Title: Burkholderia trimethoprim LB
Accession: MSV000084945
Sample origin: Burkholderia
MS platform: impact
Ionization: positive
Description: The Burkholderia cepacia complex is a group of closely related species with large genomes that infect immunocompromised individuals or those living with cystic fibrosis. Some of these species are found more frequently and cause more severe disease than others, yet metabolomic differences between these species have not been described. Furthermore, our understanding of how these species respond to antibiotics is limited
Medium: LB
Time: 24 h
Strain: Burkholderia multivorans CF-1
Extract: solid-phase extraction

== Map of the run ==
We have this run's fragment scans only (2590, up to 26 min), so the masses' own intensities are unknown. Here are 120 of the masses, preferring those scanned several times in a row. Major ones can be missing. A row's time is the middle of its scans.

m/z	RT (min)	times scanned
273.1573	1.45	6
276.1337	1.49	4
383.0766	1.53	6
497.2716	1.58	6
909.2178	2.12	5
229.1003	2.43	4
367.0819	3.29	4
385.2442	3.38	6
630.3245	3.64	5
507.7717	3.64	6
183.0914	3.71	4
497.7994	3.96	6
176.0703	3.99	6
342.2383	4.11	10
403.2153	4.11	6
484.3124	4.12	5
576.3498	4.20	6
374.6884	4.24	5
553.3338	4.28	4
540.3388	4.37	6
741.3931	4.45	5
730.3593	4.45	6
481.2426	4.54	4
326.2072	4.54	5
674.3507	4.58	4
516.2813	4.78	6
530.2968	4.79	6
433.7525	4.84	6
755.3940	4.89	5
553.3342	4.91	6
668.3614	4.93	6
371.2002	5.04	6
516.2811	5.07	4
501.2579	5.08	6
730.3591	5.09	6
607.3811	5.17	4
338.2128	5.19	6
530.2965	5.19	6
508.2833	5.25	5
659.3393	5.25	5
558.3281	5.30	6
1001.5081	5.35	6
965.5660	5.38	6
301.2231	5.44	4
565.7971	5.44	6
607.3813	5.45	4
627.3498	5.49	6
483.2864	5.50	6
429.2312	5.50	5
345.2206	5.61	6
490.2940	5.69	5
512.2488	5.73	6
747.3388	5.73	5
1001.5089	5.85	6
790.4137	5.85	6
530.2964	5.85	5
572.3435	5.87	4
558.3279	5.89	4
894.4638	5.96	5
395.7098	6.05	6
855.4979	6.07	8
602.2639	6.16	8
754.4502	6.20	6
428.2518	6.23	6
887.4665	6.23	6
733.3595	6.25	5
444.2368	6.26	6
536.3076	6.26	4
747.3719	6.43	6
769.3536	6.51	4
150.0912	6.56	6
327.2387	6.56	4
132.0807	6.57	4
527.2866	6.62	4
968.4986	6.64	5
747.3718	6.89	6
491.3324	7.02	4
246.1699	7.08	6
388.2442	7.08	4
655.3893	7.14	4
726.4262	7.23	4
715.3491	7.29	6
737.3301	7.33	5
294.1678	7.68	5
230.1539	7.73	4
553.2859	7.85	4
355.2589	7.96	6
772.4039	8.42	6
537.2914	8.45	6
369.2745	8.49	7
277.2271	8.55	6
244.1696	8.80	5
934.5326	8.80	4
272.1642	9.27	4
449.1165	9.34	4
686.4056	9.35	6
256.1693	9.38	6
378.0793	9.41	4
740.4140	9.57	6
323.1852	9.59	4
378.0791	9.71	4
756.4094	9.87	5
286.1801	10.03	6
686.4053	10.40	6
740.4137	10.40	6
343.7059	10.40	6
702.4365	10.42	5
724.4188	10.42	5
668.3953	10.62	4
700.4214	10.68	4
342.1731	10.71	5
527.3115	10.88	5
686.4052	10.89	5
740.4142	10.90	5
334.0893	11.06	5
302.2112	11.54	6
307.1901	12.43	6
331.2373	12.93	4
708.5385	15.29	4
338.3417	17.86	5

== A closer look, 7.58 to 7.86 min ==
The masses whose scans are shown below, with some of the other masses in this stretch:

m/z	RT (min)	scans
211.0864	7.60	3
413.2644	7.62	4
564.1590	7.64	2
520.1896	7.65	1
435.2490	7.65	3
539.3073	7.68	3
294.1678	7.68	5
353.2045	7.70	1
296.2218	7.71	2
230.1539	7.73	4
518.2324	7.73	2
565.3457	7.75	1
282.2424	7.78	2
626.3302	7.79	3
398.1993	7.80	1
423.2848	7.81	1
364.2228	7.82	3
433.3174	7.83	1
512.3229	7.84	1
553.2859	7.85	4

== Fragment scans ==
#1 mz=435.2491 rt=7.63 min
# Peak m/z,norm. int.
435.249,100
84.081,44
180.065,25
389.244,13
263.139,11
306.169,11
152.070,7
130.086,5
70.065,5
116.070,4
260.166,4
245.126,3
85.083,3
Ion formula probably C23H35N2O6+. Class: Carboxylic acids and derivatives.
Annotated peaks:
  70.065 C4H8N+
  84.081 C5H10N+
  116.070 C5H10NO2+
  130.086 C6H12NO2+
  152.070 C8H10NO2+
  180.065 C9H10NO3+
  263.139 C14H19N2O3+ (C9H16O3 lost)
  306.169 C17H24NO4+ (C6H11NO2 lost)
  389.244 C22H33N2O4+ (CH2O2 lost)
  435.249 precursor

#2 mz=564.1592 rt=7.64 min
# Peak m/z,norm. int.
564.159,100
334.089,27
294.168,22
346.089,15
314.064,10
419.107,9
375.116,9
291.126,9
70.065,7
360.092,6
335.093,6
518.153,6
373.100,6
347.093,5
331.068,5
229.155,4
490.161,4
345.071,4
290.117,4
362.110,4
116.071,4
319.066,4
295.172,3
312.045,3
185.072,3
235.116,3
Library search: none. No formula scored well. Neutral losses: CH2O2 to 518.153. By mass alone: 116.071 C5H10NO2+, 70.065 C4H8N+. Often a marker: 70.065 (proline immonium); isomers are possible.

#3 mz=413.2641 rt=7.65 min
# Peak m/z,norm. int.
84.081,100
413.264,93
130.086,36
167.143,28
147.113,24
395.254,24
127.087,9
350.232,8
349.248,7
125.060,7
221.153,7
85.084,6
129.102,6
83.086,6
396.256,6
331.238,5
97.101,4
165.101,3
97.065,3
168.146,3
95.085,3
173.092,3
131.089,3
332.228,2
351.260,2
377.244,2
C21H37N2O6+; most likely C21H36N2O6 as [M+H]+. No structure assigned. Class: Carboxylic acids and derivatives.
Annotated peaks:
  83.086 C6H11+
  84.081 C5H10N+
  97.101 C7H13+
  125.060 C7H9O2+
  127.087 C6H11N2O+
  129.102 C6H13N2O+
  130.086 C6H12NO2+
  147.113 C6H15N2O2+
  167.143 C11H19O+
  221.153 C14H21O2+ (C7H16N2O4 lost)
  331.238 C20H31N2O2+
  349.248 C20H33N2O3+ (CH2O2 + H2O lost)
  350.232 C20H32NO4+ (CH5NO2 lost)
  395.254 C21H35N2O5+ (H2O lost)
  413.264 precursor

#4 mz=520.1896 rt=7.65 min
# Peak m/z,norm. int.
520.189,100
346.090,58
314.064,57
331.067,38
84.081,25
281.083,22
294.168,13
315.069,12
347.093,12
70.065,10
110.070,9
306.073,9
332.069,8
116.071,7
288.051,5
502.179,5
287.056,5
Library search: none. No formula scored well. By mass alone: 116.071 C5H10NO2+, 84.081 C5H10N+, 70.065 C4H8N+. Often a marker: 84.081 (lysine or pipecolate immonium), 70.065 (proline immonium); isomers are possible.

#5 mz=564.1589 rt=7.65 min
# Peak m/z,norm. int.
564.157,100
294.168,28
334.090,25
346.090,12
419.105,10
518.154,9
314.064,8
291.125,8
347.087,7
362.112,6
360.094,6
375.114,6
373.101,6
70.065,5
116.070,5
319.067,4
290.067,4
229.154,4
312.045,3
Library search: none. No formula scored well. Neutral losses: CH2O2 to 518.154. By mass alone: 70.065 C4H8N+. Often a marker: 70.065 (proline immonium); isomers are possible.

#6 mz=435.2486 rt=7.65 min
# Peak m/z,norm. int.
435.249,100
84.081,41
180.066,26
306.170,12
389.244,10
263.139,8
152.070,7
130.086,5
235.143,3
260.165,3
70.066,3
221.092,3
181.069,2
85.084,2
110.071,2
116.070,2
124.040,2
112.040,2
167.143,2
Ion formula probably C23H35N2O6+. Class: Carboxylic acids and derivatives.
Annotated peaks:
  70.066 C4H8N+
  84.081 C5H10N+
  116.070 C5H10NO2+
  124.040 C6H6NO2+
  130.086 C6H12NO2+
  152.070 C8H10NO2+
  180.066 C9H10NO3+
  221.092 C11H13N2O3+
  235.143 C13H19N2O2+
  260.165 C16H22NO2+ (C7H13NO4 lost)
  263.139 C14H19N2O3+ (C9H16O3 lost)
  306.170 C17H24NO4+ (C6H11NO2 lost)
  389.244 C22H33N2O4+ (CH2O2 lost)
  435.249 precursor

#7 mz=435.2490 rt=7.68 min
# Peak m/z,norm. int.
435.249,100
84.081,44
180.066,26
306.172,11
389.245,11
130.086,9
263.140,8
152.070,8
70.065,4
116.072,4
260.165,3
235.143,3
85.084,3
Ion formula probably C23H35N2O6+. Class: Carboxylic acids and derivatives.
Annotated peaks:
  70.065 C4H8N+
  84.081 C5H10N+
  130.086 C6H12NO2+
  152.070 C8H10NO2+
  180.066 C9H10NO3+
  235.143 C13H19N2O2+
  260.165 C16H22NO2+ (C7H13NO4 lost)
  306.172 C20H22N2O+•
  435.249 precursor

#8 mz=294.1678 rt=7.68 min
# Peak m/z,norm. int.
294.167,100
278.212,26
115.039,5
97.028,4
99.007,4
Ion formula probably C14H25NNaO4+. Another ion of the same compound would help confirm this.

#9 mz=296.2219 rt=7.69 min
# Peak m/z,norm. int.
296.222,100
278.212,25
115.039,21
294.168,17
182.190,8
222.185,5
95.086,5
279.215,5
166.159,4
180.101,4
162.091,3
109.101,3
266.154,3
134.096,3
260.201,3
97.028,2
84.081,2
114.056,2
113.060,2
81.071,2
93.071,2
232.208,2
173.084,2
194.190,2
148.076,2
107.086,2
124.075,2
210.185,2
Composition C17H30NO3+; not identified further.
Annotated peaks:
  84.081 C5H10N+
  95.086 C7H11+
  97.028 C5H5O2+ (C12H25NO lost)
  107.086 C8H11+ (C9H19NO3 lost)
  109.101 C8H13+ (C9H17NO3 lost)
  113.060 C6H9O2+ (C11H21NO lost)
  114.056 C5H8NO2+ (C12H22O lost)
  115.039 C5H7O3+ (C12H23N lost)
  124.075 C7H10NO+ (C10H20O2 lost)
  134.096 C9H12N+ (C8H18O3 lost)
  148.076 C9H10NO+
  162.091 C10H12NO+
  166.159 C11H20N+ (C6H10O3 lost)
  180.101 C10H14NO2+ (C7H16O lost)
  182.190 C12H24N+ (C5H6O3 lost)
  194.190 C13H24N+ (C4H6O3 lost)
  210.185 C13H24NO+ (C4H6O2 lost)
  222.185 C14H24NO+ (C3H6O2 lost)
  260.201 C17H26NO+ (2 H2O lost)
  296.222 precursor

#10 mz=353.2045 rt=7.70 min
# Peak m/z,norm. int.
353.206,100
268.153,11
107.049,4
Ion formula probably C16H30N2NaO5+. A better scan would help confirm this.
Annotated peaks:
  107.049 C7H7O+
  268.153 C12H23NNaO4+ (C4H7NO lost)
  353.206 precursor

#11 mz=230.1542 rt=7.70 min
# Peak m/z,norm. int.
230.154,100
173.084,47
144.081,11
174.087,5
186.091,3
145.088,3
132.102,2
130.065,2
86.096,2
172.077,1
Tentatively 3-Methyl-2-pentyl-1H-quinolin-4-one, CCCCCc1[nH]c2ccccc2c(=O)c1C (C15H19NO, [M+H]+). Class: Quinolines and derivatives.
Possible structures for C15H19NO [M+H]+ (probability):
  3-Methyl-2-pentyl-1H-quinolin-4-one, CCCCCc1[nH]c2ccccc2c(=O)c1C: 0.62
  1-Methyl-2-pentyl-4(1H)-quinolinone, CCCCCc1cc(=O)c2ccccc2n1C: 0.04
  2-methyl-3-pentyl-1H-quinolin-4-one, CCCCCc1c(C)[nH]c2ccccc2c1=O: 0.04
  not listed: 0.30
Annotated peaks:
  130.065 C9H8N+ (C6H12O lost)
  144.081 C10H10N+ (C5H10O lost)
  173.084 C11H11NO+•
  186.091 C12H12NO+ (C3H8 lost)
  230.154 precursor

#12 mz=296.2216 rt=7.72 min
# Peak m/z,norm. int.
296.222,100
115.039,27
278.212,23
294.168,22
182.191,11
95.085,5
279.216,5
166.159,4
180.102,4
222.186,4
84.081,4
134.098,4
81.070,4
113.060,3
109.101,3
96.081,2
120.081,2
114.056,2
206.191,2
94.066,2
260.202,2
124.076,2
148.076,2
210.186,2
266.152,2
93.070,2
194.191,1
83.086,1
Composition C17H30NO3+; not identified further.
Annotated peaks:
  81.070 C6H9+
  83.086 C6H11+
  84.081 C5H10N+
  93.070 C7H9+
  94.066 C6H8N+
  95.085 C7H11+
  96.081 C6H10N+
  109.101 C8H13+ (C9H17NO3 lost)
  113.060 C6H9O2+ (C11H21NO lost)
  115.039 C5H7O3+ (C12H23N lost)
  120.081 C8H10N+ (C9H20O3 lost)
  124.076 C7H10NO+ (C10H20O2 lost)
  148.076 C9H10NO+
  166.159 C11H20N+ (C6H10O3 lost)
  180.102 C10H14NO2+ (C7H16O lost)
  182.191 C12H24N+ (C5H6O3 lost)
  194.191 C13H24N+ (C4H6O3 lost)
  206.191 C14H24N+ (C3H6O3 lost)
  222.186 C14H24NO+ (C3H6O2 lost)
  278.212 C17H28NO2+ (H2O lost)
  296.222 precursor

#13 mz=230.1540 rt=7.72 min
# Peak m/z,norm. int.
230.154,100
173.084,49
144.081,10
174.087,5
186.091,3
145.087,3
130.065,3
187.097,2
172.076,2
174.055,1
Tentatively 3-Methyl-2-pentyl-1H-quinolin-4-one, CCCCCc1[nH]c2ccccc2c(=O)c1C (C15H19NO, [M+H]+). Class: Quinolines and derivatives.
Possible structures for C15H19NO [M+H]+ (probability):
  3-Methyl-2-pentyl-1H-quinolin-4-one, CCCCCc1[nH]c2ccccc2c(=O)c1C: 0.62
  1-Methyl-2-pentyl-4(1H)-quinolinone, CCCCCc1cc(=O)c2ccccc2n1C: 0.04
  2-methyl-3-pentyl-1H-quinolin-4-one, CCCCCc1c(C)[nH]c2ccccc2c1=O: 0.04
  not listed: 0.30
Annotated peaks:
  130.065 C9H8N+ (C6H12O lost)
  144.081 C10H10N+ (C5H10O lost)
  173.084 C11H11NO+•
  186.091 C12H12NO+ (C3H8 lost)
  230.154 precursor

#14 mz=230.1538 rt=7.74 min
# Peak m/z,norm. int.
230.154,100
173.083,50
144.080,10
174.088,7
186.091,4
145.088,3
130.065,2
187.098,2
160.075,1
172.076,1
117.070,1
Tentatively 3-Methyl-2-pentyl-1H-quinolin-4-one, CCCCCc1[nH]c2ccccc2c(=O)c1C (C15H19NO, [M+H]+). Class: Quinolines and derivatives.
Possible structures for C15H19NO [M+H]+ (probability):
  3-Methyl-2-pentyl-1H-quinolin-4-one, CCCCCc1[nH]c2ccccc2c(=O)c1C: 0.61
  1-Methyl-2-pentyl-4(1H)-quinolinone, CCCCCc1cc(=O)c2ccccc2n1C: 0.04
  2-methyl-3-pentyl-1H-quinolin-4-one, CCCCCc1c(C)[nH]c2ccccc2c1=O: 0.04
  not listed: 0.31
Annotated peaks:
  130.065 C9H8N+ (C6H12O lost)
  144.080 C10H10N+ (C5H10O lost)
  173.083 C11H11NO+•
  186.091 C12H12NO+ (C3H8 lost)
  230.154 precursor

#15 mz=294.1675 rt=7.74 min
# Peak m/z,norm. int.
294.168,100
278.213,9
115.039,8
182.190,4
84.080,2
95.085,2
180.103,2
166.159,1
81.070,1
Composition C14H25NNaO4+; not identified further. Class: Carboxylic acids and derivatives. Another ion of the same compound would help confirm this.
Annotated peaks:
  81.070 C6H9+
  84.080 C5H10N+
  95.085 C7H11+ (C7H14NNaO4 lost)
  115.039 C5H7O3+ (C9H18NNaO lost)
  166.159 C11H20N+ (C3H5NaO4 lost)
  180.103 C10H14NO2+
  182.190 C12H24N+ (C2HNaO4 lost)
  294.168 precursor

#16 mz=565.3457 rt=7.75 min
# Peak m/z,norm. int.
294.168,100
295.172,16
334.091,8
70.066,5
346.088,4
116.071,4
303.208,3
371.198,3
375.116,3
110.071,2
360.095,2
Tentatively 3-hydroxy-C10-homoserine lactone, CCCCCCCC(O)CC(=O)NC1CCOC1=O or a related isomer (C14H25NO4, [2M+Na]+). Another ion of the same compound would help confirm this.
Annotated peaks:
  70.066 C4H8N+
  294.168 C14H25NNaO4+

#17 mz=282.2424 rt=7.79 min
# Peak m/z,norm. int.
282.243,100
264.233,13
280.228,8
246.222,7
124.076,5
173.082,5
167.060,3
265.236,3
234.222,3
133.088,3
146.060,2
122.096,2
Composition C17H32NO2+; not identified further.
Annotated peaks:
  122.096 C8H12N+ (C9H20O2 lost)
  124.076 C7H10NO+ (C10H22O lost)
  234.222 C16H28N+ (CH4O2 lost)
  246.222 C17H28N+ (2 H2O lost)
  264.233 C17H30NO+ (H2O lost)
  282.243 precursor

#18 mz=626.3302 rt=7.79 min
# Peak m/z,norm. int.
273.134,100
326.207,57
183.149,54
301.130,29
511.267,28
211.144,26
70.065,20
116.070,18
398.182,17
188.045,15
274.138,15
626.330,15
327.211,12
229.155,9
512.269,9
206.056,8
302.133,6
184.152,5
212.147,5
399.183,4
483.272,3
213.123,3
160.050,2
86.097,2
C31H44N7O7+; most likely C31H43N7O7 as [M+H]+. No structure assigned.
Annotated peaks:
  70.065 C4H8N+
  116.070 C5H10NO2+
  183.149 C10H19N2O+
  188.045 C9H6N3O2+
  206.056 C9H8N3O3+
  211.144 C11H19N2O2+
  229.155 C11H21N2O3+
  273.134 C14H17N4O2+
  301.130 C15H17N4O3+
  326.207 C16H28N3O4+
  398.182 C20H24N5O4+
  511.267 C26H35N6O5+ (C5H9NO2 lost)
  626.330 precursor

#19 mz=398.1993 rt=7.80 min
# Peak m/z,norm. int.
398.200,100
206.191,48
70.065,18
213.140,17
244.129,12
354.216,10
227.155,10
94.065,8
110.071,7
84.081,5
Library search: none. No formula scored well. By mass alone: 110.071 C5H8N3+, 94.065 C6H8N+, 70.065 C4H8N+. Often a marker: 110.071 (histidine immonium), 70.065 (proline immonium); isomers are possible.

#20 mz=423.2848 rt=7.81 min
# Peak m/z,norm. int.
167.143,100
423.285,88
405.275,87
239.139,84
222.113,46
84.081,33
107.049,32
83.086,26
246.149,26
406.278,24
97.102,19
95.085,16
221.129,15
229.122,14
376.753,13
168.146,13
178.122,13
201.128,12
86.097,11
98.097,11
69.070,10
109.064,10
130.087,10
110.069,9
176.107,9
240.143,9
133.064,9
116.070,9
C23H39N2O5+; most likely C23H38N2O5 as [M+H]+. No structure assigned.
Annotated peaks:
  69.070 C5H9+
  83.086 C6H11+
  84.081 C5H10N+
  86.097 C5H12N+
  95.085 C7H11+
  97.102 C7H13+
  98.097 C6H12N+
  107.049 C7H7O+
  109.064 C7H9O+
  116.070 C5H10NO2+
  130.087 C6H12NO2+
  133.064 C9H9O+
  167.143 C11H19O+
  176.107 C11H14NO+
  178.122 C11H16NO+
  201.128 C14H17O+
  221.129 C12H17N2O2+
  222.113 C12H16NO3+
  229.122 C15H17O2+
  239.139 C12H19N2O3+ (C11H20O2 lost)
  246.149 C15H20NO2+ (C8H19NO3 lost)
  405.275 C23H37N2O4+ (H2O lost)
  423.285 precursor

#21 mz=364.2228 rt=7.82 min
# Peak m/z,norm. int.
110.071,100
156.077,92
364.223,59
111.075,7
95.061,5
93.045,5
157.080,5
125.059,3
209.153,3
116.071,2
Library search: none. Formula candidates: C19H30N3O4+ 0.86. The first would be C19H29N3O4 as [M+H]+. If C19H30N3O4+: fragment formulas: 156.077 C6H10N3O2+, 110.071 C5H8N3+, 95.061 C5H7N2+, 93.045 C5H5N2+.

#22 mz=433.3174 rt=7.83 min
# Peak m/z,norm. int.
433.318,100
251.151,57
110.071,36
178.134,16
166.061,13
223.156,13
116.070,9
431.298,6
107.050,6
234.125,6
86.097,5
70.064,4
Ion formula probably C24H41N4O3+.
Annotated peaks:
  70.064 C4H8N+
  86.097 C5H12N+
  107.050 C7H7O+
  110.071 C5H8N3+
  116.070 C5H10NO2+
  166.061 C7H8N3O2+
  178.134 C10H16N3+
  223.156 C11H19N4O+
  251.151 C12H19N4O2+ (C12H22O lost)
  433.318 precursor

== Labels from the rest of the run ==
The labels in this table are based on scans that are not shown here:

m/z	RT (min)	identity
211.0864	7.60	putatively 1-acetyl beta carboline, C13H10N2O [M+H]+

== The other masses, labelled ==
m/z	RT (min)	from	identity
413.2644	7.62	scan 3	probably C21H36N2O6 [M+H]+
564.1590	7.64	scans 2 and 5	unassigned
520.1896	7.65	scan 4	unassigned
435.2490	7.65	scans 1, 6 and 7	tentatively C23H35N2O6+
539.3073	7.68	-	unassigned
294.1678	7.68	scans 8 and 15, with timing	probably [M+Na]+ of the molecule that gives 565.3457 (tentatively 3-hydroxy-C10-homoserine lactone or an isomer)
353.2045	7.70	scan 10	tentatively C16H30N2NaO5+
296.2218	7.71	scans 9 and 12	C17H30NO3+
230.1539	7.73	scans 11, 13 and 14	tentatively 3-Methyl-2-pentyl-1H-quinolin-4-one, C15H19NO [M+H]+
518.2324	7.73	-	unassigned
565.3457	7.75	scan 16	tentatively 3-hydroxy-C10-homoserine lactone or an isomer, C14H25NO4 [2M+Na]+
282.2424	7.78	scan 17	C17H32NO2+
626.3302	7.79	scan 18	probably C31H43N7O7 [M+H]+
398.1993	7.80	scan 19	unassigned
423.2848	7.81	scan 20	probably C23H38N2O5 [M+H]+
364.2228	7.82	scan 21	unassigned
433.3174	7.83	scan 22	tentatively C24H41N4O3+
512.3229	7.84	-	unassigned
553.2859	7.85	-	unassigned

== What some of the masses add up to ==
- At 7.75 min, 2 masses probably come from one molecule, tentatively 3-hydroxy-C10-homoserine lactone or an isomer (C14H25NO4): 565.3457 [2M+Na]+ and 294.1678 [M+Na]+.